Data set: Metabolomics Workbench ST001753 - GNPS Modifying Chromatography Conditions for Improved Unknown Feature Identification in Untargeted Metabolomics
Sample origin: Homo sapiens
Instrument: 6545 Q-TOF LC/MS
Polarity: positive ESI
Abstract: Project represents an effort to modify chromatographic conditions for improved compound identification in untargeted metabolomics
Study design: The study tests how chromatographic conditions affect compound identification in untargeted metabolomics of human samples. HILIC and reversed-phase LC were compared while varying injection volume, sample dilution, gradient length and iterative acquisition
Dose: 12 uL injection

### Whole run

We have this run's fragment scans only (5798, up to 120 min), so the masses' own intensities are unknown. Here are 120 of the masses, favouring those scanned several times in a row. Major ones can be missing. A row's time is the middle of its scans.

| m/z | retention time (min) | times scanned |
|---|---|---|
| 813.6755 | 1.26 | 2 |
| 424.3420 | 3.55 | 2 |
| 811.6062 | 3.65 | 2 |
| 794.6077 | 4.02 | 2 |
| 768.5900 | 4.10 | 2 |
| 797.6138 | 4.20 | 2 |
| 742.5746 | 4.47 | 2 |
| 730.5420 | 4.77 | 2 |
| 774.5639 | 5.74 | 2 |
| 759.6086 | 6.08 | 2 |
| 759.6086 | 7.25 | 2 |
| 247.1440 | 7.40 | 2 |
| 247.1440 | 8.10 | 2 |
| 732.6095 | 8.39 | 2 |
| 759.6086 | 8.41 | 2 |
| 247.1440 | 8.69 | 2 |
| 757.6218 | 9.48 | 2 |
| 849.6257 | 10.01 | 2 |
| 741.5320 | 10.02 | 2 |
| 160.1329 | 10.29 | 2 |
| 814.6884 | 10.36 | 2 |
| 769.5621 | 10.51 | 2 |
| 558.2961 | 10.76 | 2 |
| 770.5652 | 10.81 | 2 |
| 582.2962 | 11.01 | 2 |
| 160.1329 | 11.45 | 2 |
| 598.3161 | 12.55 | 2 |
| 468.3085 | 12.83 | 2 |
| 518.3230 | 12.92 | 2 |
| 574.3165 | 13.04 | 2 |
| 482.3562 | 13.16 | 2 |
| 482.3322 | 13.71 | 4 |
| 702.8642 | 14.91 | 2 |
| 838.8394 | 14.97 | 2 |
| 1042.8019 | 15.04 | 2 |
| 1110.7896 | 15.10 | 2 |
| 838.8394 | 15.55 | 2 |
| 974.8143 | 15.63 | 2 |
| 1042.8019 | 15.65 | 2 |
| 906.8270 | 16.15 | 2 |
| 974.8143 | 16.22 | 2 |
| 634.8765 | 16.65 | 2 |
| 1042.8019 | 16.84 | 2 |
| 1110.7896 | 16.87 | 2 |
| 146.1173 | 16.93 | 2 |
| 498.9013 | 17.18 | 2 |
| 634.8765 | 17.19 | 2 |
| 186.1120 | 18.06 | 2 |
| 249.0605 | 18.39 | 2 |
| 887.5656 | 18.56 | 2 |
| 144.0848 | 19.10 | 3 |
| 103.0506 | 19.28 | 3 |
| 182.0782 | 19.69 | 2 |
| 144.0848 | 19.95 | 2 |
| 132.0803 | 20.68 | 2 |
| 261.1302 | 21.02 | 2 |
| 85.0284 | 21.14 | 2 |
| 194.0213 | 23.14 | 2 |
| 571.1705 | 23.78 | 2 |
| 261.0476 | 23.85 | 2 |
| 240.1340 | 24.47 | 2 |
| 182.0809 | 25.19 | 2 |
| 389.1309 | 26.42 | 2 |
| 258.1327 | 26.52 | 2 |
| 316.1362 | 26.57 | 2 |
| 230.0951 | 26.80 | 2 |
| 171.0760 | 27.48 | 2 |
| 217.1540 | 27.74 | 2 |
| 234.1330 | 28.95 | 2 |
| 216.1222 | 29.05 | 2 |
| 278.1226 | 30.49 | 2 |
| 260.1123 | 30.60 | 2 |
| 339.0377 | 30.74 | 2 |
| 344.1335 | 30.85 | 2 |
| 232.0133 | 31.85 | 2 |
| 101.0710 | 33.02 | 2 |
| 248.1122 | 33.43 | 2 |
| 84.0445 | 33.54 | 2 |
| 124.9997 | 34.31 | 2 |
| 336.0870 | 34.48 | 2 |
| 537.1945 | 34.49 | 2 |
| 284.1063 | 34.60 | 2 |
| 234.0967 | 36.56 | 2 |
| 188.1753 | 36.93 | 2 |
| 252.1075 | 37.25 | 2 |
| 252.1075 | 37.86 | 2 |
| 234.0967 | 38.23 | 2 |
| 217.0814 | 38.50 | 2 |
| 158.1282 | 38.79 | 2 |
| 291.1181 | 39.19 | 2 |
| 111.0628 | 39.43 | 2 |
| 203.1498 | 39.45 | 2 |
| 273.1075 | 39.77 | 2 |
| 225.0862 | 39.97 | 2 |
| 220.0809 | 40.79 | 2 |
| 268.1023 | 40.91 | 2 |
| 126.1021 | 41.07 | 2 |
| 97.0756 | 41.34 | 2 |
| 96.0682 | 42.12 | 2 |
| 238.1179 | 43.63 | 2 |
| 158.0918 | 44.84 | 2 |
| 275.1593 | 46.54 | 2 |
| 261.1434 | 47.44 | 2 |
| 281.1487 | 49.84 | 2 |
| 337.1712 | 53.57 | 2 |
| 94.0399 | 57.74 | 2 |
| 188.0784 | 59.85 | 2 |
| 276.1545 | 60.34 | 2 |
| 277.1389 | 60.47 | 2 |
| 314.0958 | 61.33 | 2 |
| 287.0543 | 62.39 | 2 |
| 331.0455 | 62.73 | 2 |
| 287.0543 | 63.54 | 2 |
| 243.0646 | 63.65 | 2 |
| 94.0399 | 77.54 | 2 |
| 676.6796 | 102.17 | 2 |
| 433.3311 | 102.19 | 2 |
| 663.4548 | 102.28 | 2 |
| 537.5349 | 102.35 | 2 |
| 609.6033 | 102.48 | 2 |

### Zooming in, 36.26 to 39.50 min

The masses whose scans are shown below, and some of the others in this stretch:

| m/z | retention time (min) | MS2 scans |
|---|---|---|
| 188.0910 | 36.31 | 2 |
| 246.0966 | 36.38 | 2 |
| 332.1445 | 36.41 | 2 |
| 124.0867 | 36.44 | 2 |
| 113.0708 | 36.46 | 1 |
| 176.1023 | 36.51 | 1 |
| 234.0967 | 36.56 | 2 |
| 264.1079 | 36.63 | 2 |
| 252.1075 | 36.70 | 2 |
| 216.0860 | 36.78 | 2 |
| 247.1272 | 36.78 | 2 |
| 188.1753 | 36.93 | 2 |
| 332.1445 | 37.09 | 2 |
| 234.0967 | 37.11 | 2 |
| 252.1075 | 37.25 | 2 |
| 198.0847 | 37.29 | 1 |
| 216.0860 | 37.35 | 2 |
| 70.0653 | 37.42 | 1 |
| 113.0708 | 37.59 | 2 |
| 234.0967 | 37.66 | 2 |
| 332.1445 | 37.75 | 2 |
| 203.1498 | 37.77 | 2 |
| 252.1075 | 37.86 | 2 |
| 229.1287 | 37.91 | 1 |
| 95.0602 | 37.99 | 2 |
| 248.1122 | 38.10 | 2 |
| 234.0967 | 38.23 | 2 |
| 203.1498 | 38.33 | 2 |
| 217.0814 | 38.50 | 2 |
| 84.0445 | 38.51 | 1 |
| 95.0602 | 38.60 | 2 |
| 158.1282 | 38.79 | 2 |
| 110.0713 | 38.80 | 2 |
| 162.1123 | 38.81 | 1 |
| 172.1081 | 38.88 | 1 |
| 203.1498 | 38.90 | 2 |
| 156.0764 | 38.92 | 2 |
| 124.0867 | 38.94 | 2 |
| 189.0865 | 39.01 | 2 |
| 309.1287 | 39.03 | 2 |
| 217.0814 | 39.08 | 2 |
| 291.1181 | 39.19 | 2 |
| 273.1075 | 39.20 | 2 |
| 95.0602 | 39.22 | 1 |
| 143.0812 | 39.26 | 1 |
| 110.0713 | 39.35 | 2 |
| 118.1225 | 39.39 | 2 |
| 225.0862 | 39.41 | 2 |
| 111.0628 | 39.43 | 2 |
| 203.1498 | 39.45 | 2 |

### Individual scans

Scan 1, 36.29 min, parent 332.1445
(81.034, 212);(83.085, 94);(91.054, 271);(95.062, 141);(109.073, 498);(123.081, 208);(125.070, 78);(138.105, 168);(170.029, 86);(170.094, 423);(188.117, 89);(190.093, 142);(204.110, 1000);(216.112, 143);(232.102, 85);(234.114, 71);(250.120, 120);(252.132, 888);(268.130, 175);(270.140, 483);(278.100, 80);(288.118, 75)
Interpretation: Likely formula C13H21N3O7 ([M+H]+, ion C13H22N3O7+). Estimated probability 0.95.
Annotated peaks:
  81.034 C5H5O+
  83.085 C6H11+
  91.054 C7H7+
  123.081 C8H11O+
  125.070 C6H9N2O+
  170.029 C3H8NO7+
  188.117 C11H14N3+
  216.112 C12H14N3O+
  252.132 C12H18N3O3+ loss of CH4O4
  268.130 C12H18N3O4+ loss of CH2O2 + H2O
  288.118 C11H18N3O6+ loss of C2H4O
Chance of each structure for C13H21N3O7 [M+H]+:
  Cn1cnc(CC(NCC(=O)C(O)C(O)C(O)CO)C(=O)O)c1 (in silico) (8%)
  Cn1cnc(CC(NCC2(O)OC(CO)C(O)C2O)C(=O)O)c1 (in silico) (4%)
  none of these (88%)

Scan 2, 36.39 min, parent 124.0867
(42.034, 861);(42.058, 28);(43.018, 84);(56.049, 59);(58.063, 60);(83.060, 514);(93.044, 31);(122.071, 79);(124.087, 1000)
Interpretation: The ion is C6H10N3+. Estimated probability 1.00.
Annotated peaks:
  42.034 C2H4N+ loss of C4H6N2
  56.049 C3H6N+ loss of C3H4N2
  83.060 C4H7N2+ loss of C2H3N
  124.087 C6H10N3+ (precursor)

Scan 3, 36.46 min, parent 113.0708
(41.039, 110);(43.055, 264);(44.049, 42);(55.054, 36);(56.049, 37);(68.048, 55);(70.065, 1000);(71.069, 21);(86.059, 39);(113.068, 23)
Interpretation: The ion is C5H9N2O+. May be an in-source fragment. Estimated probability 1.00.
Annotated peaks:
  41.039 C3H5+ loss of C2H4N2O
  43.055 C3H7+ loss of C2H2N2O
  44.049 C2H6N+ loss of C3H3NO
  70.065 C4H8N+ loss of HNCO

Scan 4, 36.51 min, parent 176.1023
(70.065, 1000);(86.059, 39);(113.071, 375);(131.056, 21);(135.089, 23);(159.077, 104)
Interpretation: [M+H]+, C6H13N3O3, O=C(O)C(N)CCCNC(=N)O, Citrulline [level 2]. Class: Organic acids and derivatives > Carboxylic acids and derivatives.
Annotated peaks:
  70.065 C4H8N+
  86.059 C4H8NO+ loss of C2H6N2O2
  113.071 C5H9N2O+ loss of CH5NO2
  159.077 C6H11N2O3+ loss of NH3

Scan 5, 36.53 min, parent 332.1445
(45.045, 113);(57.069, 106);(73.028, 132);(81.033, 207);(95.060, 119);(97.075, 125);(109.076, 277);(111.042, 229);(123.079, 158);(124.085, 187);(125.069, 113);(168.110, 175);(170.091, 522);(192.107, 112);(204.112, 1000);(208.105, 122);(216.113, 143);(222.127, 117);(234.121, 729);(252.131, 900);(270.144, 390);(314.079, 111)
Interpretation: Likely formula C13H21N3O7 ([M+H]+, ion C13H22N3O7+). Estimated probability 0.97.
Annotated peaks:
  57.069 C4H9+
  73.028 C3H5O2+
  81.033 C5H5O+
  95.060 C5H7N2+
  97.075 C5H9N2+
  109.076 C6H9N2+
  111.042 C4H5N3O+•
  123.079 C6H9N3+•
  204.112 C11H14N3O+
  216.113 C12H14N3O+
  270.144 C12H20N3O4+ loss of CH2O3
Chance of each structure for C13H21N3O7 [M+H]+:
  Cn1cnc(CC(NCC(=O)C(O)C(O)C(O)CO)C(=O)O)c1 (in silico) (8%)
  Cn1cnc(CC(NCC2(O)OC(CO)C(O)C2O)C(=O)O)c1 (in silico) (4%)
  none of these (88%)

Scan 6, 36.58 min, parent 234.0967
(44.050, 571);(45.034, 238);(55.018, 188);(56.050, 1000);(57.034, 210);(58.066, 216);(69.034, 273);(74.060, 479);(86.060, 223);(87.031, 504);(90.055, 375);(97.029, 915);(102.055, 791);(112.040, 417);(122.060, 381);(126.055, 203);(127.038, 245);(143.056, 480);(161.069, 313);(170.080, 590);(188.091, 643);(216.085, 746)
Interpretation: The ion is C9H16NO6+. Estimated probability 0.99. Class: Carboxylic acids and derivatives.
Annotated peaks:
  44.050 C2H6N+
  45.034 C2H5O+
  55.018 C3H3O+
  56.050 C3H6N+
  57.034 C3H5O+
  58.066 C3H8N+
  69.034 C4H5O+
  74.060 C3H8NO+
  86.060 C4H8NO+
  90.055 C3H8NO2+
  97.029 C5H5O2+
  102.055 C4H8NO2+
  112.040 C5H6NO2+
  122.060 C7H8NO+
  126.055 C6H8NO2+
  127.038 C6H7O3+
  188.091 C8H14NO4+ loss of CH2O2

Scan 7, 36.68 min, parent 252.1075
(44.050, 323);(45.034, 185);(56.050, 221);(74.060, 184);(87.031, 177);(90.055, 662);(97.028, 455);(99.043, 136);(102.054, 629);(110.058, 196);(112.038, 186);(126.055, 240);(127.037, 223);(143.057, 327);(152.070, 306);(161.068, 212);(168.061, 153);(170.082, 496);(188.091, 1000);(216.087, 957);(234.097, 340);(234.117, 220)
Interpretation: Likely formula C9H17NO7 ([M+H]+, ion C9H18NO7+). Estimated probability 0.95. Class: Carboxylic acids and derivatives.
Annotated peaks:
  44.050 C2H6N+
  45.034 C2H5O+
  56.050 C3H6N+
  74.060 C3H8NO+
  90.055 C3H8NO2+
  97.028 C5H5O2+
  102.054 C4H8NO2+
  126.055 C6H8NO2+
  152.070 C8H10NO2+
  170.082 C8H12NO3+
  188.091 C8H14NO4+ loss of CH2O2 + H2O
  216.087 C9H14NO5+ loss of 2 H2O
  234.097 C9H16NO6+ loss of H2O
Chance of each structure for C9H17NO7 [M+H]+:
  N-(1-Deoxy-1-fructosyl)alanine, CC(NCC1(O)OC(CO)C(O)C1O)C(=O)O (17%)
  N-(1-deoxy-fructopyranos-1-yl)-alanine betaine, CC(NCC1(O)OCC(O)C(O)C1O)C(=O)O (11%)
  CC(NCC(=O)C(O)C(O)C(O)CO)C(=O)O (6%)
  CC(NC(C=O)C(O)C(O)C(O)CO)C(=O)O (4%)
  CC(NC1(CO)OCC(O)C(O)C1O)C(=O)O (4%)
  none of these (58%)

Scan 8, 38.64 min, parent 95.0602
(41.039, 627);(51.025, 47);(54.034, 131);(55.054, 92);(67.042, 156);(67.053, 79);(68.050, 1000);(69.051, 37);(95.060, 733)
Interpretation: Likely formula C5H6N2 ([M+H]+, ion C5H7N2+). Estimated probability 0.99.
Annotated peaks:
  41.039 C3H5+ loss of C2H2N2
  54.034 C3H4N+ loss of C2H3N
  55.054 C4H7+ loss of CN2
  68.050 C4H6N+ loss of HCN
  95.060 C5H7N2+ (precursor)

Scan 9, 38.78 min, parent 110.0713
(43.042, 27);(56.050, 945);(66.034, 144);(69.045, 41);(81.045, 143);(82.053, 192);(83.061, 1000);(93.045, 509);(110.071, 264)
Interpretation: The ion is C5H8N3+. Estimated probability 1.00.
Annotated peaks:
  56.050 C3H6N+ loss of C2H2N2
  66.034 C4H4N+ loss of CH4N2
  69.045 C3H5N2+ loss of C2H3N
  81.045 C4H5N2+ loss of CH3N
  83.061 C4H7N2+ loss of HCN
  93.045 C5H5N2+ loss of NH3
  110.071 C5H8N3+ (precursor)

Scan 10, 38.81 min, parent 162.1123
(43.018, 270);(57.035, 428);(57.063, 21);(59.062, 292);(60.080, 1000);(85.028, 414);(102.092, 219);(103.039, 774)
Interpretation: The ion is C7H16NO3+. Estimated probability 1.00. Class: Organonitrogen compounds.
Annotated peaks:
  43.018 C2H3O+
  60.080 C3H10N+
  85.028 C4H5O2+
  102.092 C5H12NO+ loss of C2H4O2
  103.039 C4H7O3+ loss of C3H9N

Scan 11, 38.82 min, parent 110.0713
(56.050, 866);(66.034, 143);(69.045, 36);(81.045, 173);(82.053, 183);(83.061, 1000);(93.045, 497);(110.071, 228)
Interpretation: The ion is C5H8N3+. Estimated probability 1.00.
Annotated peaks:
  56.050 C3H6N+ loss of C2H2N2
  66.034 C4H4N+ loss of CH4N2
  81.045 C4H5N2+ loss of CH3N
  83.061 C4H7N2+ loss of HCN
  93.045 C5H5N2+ loss of NH3
  110.071 C5H8N3+ (precursor)

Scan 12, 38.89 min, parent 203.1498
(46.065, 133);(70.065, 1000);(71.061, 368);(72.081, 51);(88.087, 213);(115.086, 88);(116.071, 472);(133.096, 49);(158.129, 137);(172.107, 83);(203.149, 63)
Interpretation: Likely formula C8H18N4O2 ([M+H]+, ion C8H19N4O2+). Estimated probability 0.98. Class: Carboxylic acids and derivatives.
Annotated peaks:
  46.065 C2H8N+
  70.065 C4H8N+
  71.061 C3H7N2+
  72.081 C4H10N+
  88.087 C3H10N3+
  115.086 C5H11N2O+ loss of C3H8N2O
  116.071 C5H10NO2+ loss of C3H9N3
  133.096 C5H13N2O2+ loss of C3H6N2
  158.129 C7H16N3O+ loss of CH3NO
  172.107 C7H14N3O2+ loss of CH5N
  203.149 C8H19N4O2+ (precursor)

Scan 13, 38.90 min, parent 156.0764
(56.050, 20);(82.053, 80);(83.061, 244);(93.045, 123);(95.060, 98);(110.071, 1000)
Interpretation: [M+H]+ of histidine (C6H9N3O2); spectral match. C(=O)(O)C(N)Cc1cnc[nH]1. (Organic acids and derivatives / Carboxylic acids and derivatives).
Annotated peaks:
  56.050 C3H6N+
  83.061 C4H7N2+ loss of C2H3NO2
  93.045 C5H5N2+ loss of CH5NO2
  95.060 C5H7N2+ loss of CH3NO2
  110.071 C5H8N3+ histidine immonium

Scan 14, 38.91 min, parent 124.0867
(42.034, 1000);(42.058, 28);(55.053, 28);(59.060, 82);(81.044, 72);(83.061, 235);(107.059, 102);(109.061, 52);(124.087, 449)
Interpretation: The ion is C6H10N3+. Estimated probability 1.00.
Annotated peaks:
  42.034 C2H4N+ loss of C4H6N2
  59.060 C2H7N2+ loss of C4H3N
  81.044 C4H5N2+ loss of C2H5N
  83.061 C4H7N2+ loss of C2H3N
  124.087 C6H10N3+ (precursor)

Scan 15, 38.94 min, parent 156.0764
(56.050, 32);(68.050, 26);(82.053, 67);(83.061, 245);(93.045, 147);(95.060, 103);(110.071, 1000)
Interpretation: Neutral formula C6H9N3O2 ([M+H]+); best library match histidine, SMILES NC(Cc1cnc[nH]1)C(=O)O. Compound class: Organic acids and derivatives / Carboxylic acids and derivatives.
Annotated peaks:
  56.050 C3H6N+
  68.050 C4H6N+ loss of C2H4N2O2
  83.061 C4H7N2+ loss of C2H3NO2
  93.045 C5H5N2+ loss of CH5NO2
  95.060 C5H7N2+ loss of CH3NO2
  110.071 C5H8N3+ histidine immonium

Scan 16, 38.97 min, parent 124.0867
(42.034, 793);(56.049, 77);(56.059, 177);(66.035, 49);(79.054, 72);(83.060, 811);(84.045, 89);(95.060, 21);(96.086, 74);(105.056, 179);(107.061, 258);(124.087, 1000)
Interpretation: The ion is C6H10N3+. Estimated probability 1.00.
Annotated peaks:
  42.034 C2H4N+ loss of C4H6N2
  56.049 C3H6N+ loss of C3H4N2
  83.060 C4H7N2+ loss of C2H3N
  107.061 C6H7N2+ loss of NH3
  124.087 C6H10N3+ (precursor)

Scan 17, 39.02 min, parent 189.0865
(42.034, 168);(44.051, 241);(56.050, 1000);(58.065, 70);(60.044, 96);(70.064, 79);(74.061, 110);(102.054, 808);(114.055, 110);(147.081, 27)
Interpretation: Likely formula C7H12N2O4 ([M+H]+, ion C7H13N2O4+). Estimated probability 0.81. Class: Carboxylic acids and derivatives.
Annotated peaks:
  42.034 C2H4N+
  44.051 C2H6N+
  56.050 C3H6N+
  58.065 C3H8N+
  60.044 C2H6NO+
  70.064 C4H8N+
  74.061 C3H8NO+
  102.054 C4H8NO2+ loss of C3H5NO2
  114.055 C5H8NO2+ loss of C2H5NO2
Chance of each structure for C7H12N2O4 [M+H]+:
  2-[3-(carboxymethyl)imidazolidin-1-yl]acetic acid, O=C(O)CN1CCN(CC(=O)O)C1 (14%)
  none of these (86%)

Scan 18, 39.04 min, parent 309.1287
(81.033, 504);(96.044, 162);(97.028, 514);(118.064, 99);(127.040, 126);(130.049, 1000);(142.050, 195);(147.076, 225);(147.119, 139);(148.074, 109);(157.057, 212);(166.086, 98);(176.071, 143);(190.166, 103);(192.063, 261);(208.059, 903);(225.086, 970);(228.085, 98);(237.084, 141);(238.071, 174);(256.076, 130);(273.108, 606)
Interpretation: Likely formula C11H20N2O8 ([M+H]+, ion C11H21N2O8+). Estimated probability 0.96. Class: Carboxylic acids and derivatives.
Annotated peaks:
  81.033 C5H5O+
  96.044 C5H6NO+
  97.028 C5H5O2+
  118.064 C8H8N+
  130.049 C5H8NO3+
  142.050 C6H8NO3+
  147.076 C5H11N2O3+
  166.086 C9H12NO2+
  176.071 C10H10NO2+
  208.059 C10H10NO4+
  225.086 C10H13N2O4+
  238.071 C11H12NO5+
  273.108 C11H17N2O6+ loss of 2 H2O
Chance of each structure for C11H20N2O8 [M+H]+:
  NC(=O)CCC(NCC(=O)C(O)C(O)C(O)CO)C(=O)O (45%)
  NC(=O)CCC(NC(C=O)C(O)C(O)C(O)CO)C(=O)O (in silico) (3%)
  none of these (52%)

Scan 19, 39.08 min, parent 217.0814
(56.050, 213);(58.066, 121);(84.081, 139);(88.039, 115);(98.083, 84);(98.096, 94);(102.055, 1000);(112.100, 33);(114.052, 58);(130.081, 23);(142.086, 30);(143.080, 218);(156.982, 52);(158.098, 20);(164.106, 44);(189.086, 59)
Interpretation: Likely formula C8H12N2O5 ([M+H]+, ion C8H13N2O5+). Estimated probability 0.92. Class: Carboxylic acids and derivatives.
Annotated peaks:
  56.050 C3H6N+
  58.066 C3H8N+
  84.081 C5H10N+
  88.039 C3H6NO2+
  98.096 C6H12N+
  102.055 C4H8NO2+
  189.086 C7H13N2O4+ loss of CO
Chance of each structure:
  2-[4-(carboxymethyl)-3-oxopiperazin-1-yl]acetic acid, O=C(O)CN1CCN(CC(=O)O)C(=O)C1 as [M+H]+ (39%)
  Ethylenediaminetriacetic acid, O=C(O)CNCCN(CC(=O)O)CC(=O)O as [M+H-H2O]+ (10%)
  none of these (51%)

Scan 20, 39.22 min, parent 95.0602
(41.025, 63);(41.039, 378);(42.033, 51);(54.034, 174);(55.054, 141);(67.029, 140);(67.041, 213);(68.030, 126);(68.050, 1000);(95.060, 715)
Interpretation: Likely formula C5H6N2 ([M+H]+, ion C5H7N2+). Estimated probability 0.97.
Annotated peaks:
  41.039 C3H5+ loss of C2H2N2
  42.033 C2H4N+ loss of C3H3N
  54.034 C3H4N+ loss of C2H3N
  55.054 C4H7+ loss of CN2
  67.029 C3H3N2+ loss of C2H4
  68.050 C4H6N+ loss of HCN
  95.060 C5H7N2+ (precursor)

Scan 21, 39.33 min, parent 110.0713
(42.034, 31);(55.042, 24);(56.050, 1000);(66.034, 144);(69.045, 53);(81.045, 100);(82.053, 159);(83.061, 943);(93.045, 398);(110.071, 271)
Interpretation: Likely formula C5H7N3 ([M+H]+, ion C5H8N3+). Estimated probability 0.88.
Annotated peaks:
  56.050 C3H6N+ loss of C2H2N2
  66.034 C4H4N+ loss of CH4N2
  69.045 C3H5N2+ loss of C2H3N
  81.045 C4H5N2+ loss of CH3N
  83.061 C4H7N2+ loss of HCN
  93.045 C5H5N2+ loss of NH3
  110.071 C5H8N3+ (precursor)
Chance of each structure for C5H7N3 [M+H]+:
  2-(1H-imidazol-5-yl)ethenamine, NC=Cc1cnc[nH]1 (7%)
  3,4-diaminopyridine, N=c1cc[nH]cc1N (4%)
  none of these (89%)

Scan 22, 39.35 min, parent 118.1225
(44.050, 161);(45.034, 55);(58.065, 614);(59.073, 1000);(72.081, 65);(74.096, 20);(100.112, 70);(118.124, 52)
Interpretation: Likely N,N-Diethylethanolamine, CCN(CC)CCO (C6H15NO, [M+H]+). Estimated probability 0.80. Class: Organonitrogen compounds.
Annotated peaks:
  44.050 C2H6N+ loss of C4H10O
  45.034 C2H5O+ loss of C4H11N
  58.065 C3H8N+ loss of C3H8O
  72.081 C4H10N+ loss of C2H6O
  100.112 C6H14N+ loss of H2O
  118.124 C6H16NO+ (precursor)
Chance of each structure for C6H15NO [M+H]+:
  N,N-Diethylethanolamine, CCN(CC)CCO (80%)
  none of these (20%)

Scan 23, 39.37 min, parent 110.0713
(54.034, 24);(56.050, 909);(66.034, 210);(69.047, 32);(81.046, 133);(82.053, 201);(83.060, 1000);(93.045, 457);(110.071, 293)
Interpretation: Likely formula C5H7N3 ([M+H]+, ion C5H8N3+). Estimated probability 0.88.
Annotated peaks:
  56.050 C3H6N+ loss of C2H2N2
  66.034 C4H4N+ loss of CH4N2
  81.046 C4H5N2+ loss of CH3N
  83.060 C4H7N2+ loss of HCN
  93.045 C5H5N2+ loss of NH3
  110.071 C5H8N3+ (precursor)
Chance of each structure for C5H7N3 [M+H]+:
  2-(1H-imidazol-5-yl)ethenamine, NC=Cc1cnc[nH]1 (7%)
  3,4-diaminopyridine, N=c1cc[nH]cc1N (4%)
  none of these (89%)

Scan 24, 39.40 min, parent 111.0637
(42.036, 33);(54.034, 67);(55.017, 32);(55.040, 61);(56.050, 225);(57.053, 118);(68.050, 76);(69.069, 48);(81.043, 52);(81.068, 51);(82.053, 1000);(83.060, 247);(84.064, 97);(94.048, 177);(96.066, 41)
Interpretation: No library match. No formula scored well.

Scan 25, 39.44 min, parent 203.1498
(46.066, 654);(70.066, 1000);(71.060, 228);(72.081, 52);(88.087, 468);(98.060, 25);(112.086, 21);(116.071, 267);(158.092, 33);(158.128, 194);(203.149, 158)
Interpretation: Likely formula C8H18N4O2 ([M+H]+, ion C8H19N4O2+). Estimated probability 0.99. Class: Carboxylic acids and derivatives.
Annotated peaks:
  46.066 C2H8N+
  70.066 C4H8N+
  71.060 C3H7N2+
  72.081 C4H10N+
  88.087 C3H10N3+
  116.071 C5H10NO2+ loss of C3H9N3
  158.128 C7H16N3O+ loss of CH3NO
  203.149 C8H19N4O2+ (precursor)

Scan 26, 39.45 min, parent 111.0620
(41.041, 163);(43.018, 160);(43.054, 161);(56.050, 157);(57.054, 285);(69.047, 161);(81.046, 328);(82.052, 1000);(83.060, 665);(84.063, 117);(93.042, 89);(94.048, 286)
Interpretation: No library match. No formula scored well.

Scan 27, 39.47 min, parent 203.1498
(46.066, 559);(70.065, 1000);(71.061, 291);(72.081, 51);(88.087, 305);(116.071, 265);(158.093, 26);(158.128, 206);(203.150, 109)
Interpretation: Likely formula C8H18N4O2 ([M+H]+, ion C8H19N4O2+). Estimated probability 0.99. Class: Carboxylic acids and derivatives.
Annotated peaks:
  46.066 C2H8N+
  70.065 C4H8N+
  71.061 C3H7N2+
  72.081 C4H10N+
  88.087 C3H10N3+
  116.071 C5H10NO2+ loss of C3H9N3
  158.128 C7H16N3O+ loss of CH3NO
  203.150 C8H19N4O2+ (precursor)

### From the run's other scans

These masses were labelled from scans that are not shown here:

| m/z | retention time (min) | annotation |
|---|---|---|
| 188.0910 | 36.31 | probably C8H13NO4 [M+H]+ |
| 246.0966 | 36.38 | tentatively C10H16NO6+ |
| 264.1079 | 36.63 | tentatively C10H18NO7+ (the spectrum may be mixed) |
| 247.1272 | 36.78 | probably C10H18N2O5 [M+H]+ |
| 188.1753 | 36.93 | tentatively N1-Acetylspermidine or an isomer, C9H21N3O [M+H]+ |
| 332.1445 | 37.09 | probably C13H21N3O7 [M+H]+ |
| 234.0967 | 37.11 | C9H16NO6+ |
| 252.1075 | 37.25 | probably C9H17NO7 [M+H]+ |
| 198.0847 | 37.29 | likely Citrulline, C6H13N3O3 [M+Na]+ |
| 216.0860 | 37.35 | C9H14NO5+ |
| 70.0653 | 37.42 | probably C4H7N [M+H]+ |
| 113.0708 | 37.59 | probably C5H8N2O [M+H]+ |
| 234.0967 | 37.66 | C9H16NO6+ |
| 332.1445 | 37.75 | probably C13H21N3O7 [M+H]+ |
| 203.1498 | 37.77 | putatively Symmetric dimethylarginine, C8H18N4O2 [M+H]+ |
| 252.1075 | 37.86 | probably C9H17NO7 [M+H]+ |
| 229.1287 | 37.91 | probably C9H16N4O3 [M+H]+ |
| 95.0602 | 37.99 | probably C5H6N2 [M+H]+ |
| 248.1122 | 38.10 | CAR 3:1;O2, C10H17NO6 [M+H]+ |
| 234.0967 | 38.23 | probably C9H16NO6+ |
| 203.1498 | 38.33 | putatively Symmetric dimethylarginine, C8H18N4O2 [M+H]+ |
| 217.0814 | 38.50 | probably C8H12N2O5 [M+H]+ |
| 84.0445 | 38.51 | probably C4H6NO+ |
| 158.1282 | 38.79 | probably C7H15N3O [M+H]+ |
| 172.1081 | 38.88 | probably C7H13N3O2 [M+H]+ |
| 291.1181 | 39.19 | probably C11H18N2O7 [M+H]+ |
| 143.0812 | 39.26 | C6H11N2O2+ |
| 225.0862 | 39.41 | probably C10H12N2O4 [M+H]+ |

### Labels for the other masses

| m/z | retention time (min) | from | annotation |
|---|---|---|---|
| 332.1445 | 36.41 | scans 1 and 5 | probably C13H21N3O7 [M+H]+ |
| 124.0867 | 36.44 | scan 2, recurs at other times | C6H10N3+ (perhaps background, or a peak's tail) |
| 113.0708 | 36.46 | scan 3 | C5H9N2O+ |
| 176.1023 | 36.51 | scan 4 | putatively Citrulline, C6H13N3O3 [M+H]+ |
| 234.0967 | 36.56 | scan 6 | C9H16NO6+ |
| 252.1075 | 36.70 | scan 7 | probably C9H17NO7 [M+H]+ |
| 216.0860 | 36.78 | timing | probably [M+H-2H2O]+ of the molecule that gives 252.1075 (C9H17NO7) |
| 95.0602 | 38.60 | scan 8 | probably C5H6N2 [M+H]+ |
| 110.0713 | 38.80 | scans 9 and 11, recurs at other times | C5H8N3+ (perhaps background, or a peak's tail) |
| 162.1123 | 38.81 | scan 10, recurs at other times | C7H16NO3+ (perhaps background, or a peak's tail) |
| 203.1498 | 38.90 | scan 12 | probably C8H18N4O2 [M+H]+ |
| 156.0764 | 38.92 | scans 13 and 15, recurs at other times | putatively histidine, C6H9N3O2 [M+H]+ (perhaps background, or a peak's tail) |
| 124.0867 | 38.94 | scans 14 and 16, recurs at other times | C6H10N3+ (perhaps background, or a peak's tail) |
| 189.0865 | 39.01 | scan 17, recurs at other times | probably C7H12N2O4 [M+H]+ (perhaps background, or a peak's tail) |
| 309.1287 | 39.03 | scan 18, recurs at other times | probably C11H20N2O8 [M+H]+ (perhaps background, or a peak's tail) |
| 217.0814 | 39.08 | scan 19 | probably C8H12N2O5 [M+H]+ |
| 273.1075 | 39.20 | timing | probably [M+H-H2O]+ of the molecule that gives 291.1181 (C11H18N2O7) |
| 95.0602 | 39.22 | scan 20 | probably C5H6N2 [M+H]+ |
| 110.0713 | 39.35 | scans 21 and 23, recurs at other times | probably C5H7N3 [M+H]+ (perhaps background, or a peak's tail) |
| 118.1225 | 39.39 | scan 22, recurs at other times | likely N,N-Diethylethanolamine, C6H15NO [M+H]+, usually a lab contaminant (perhaps background, or a peak's tail) |
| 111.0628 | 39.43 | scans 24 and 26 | unknown |
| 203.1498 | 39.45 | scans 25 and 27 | probably C8H18N4O2 [M+H]+ |

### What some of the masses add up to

- At 36.70 min, 2 masses probably come from one molecule, C9H17NO7: 252.1075 [M+H]+ and 216.0860 [M+H-2H2O]+.
- At 39.19 min, 2 masses probably come from one molecule, C11H18N2O7: 291.1181 [M+H]+ and 273.1075 [M+H-H2O]+.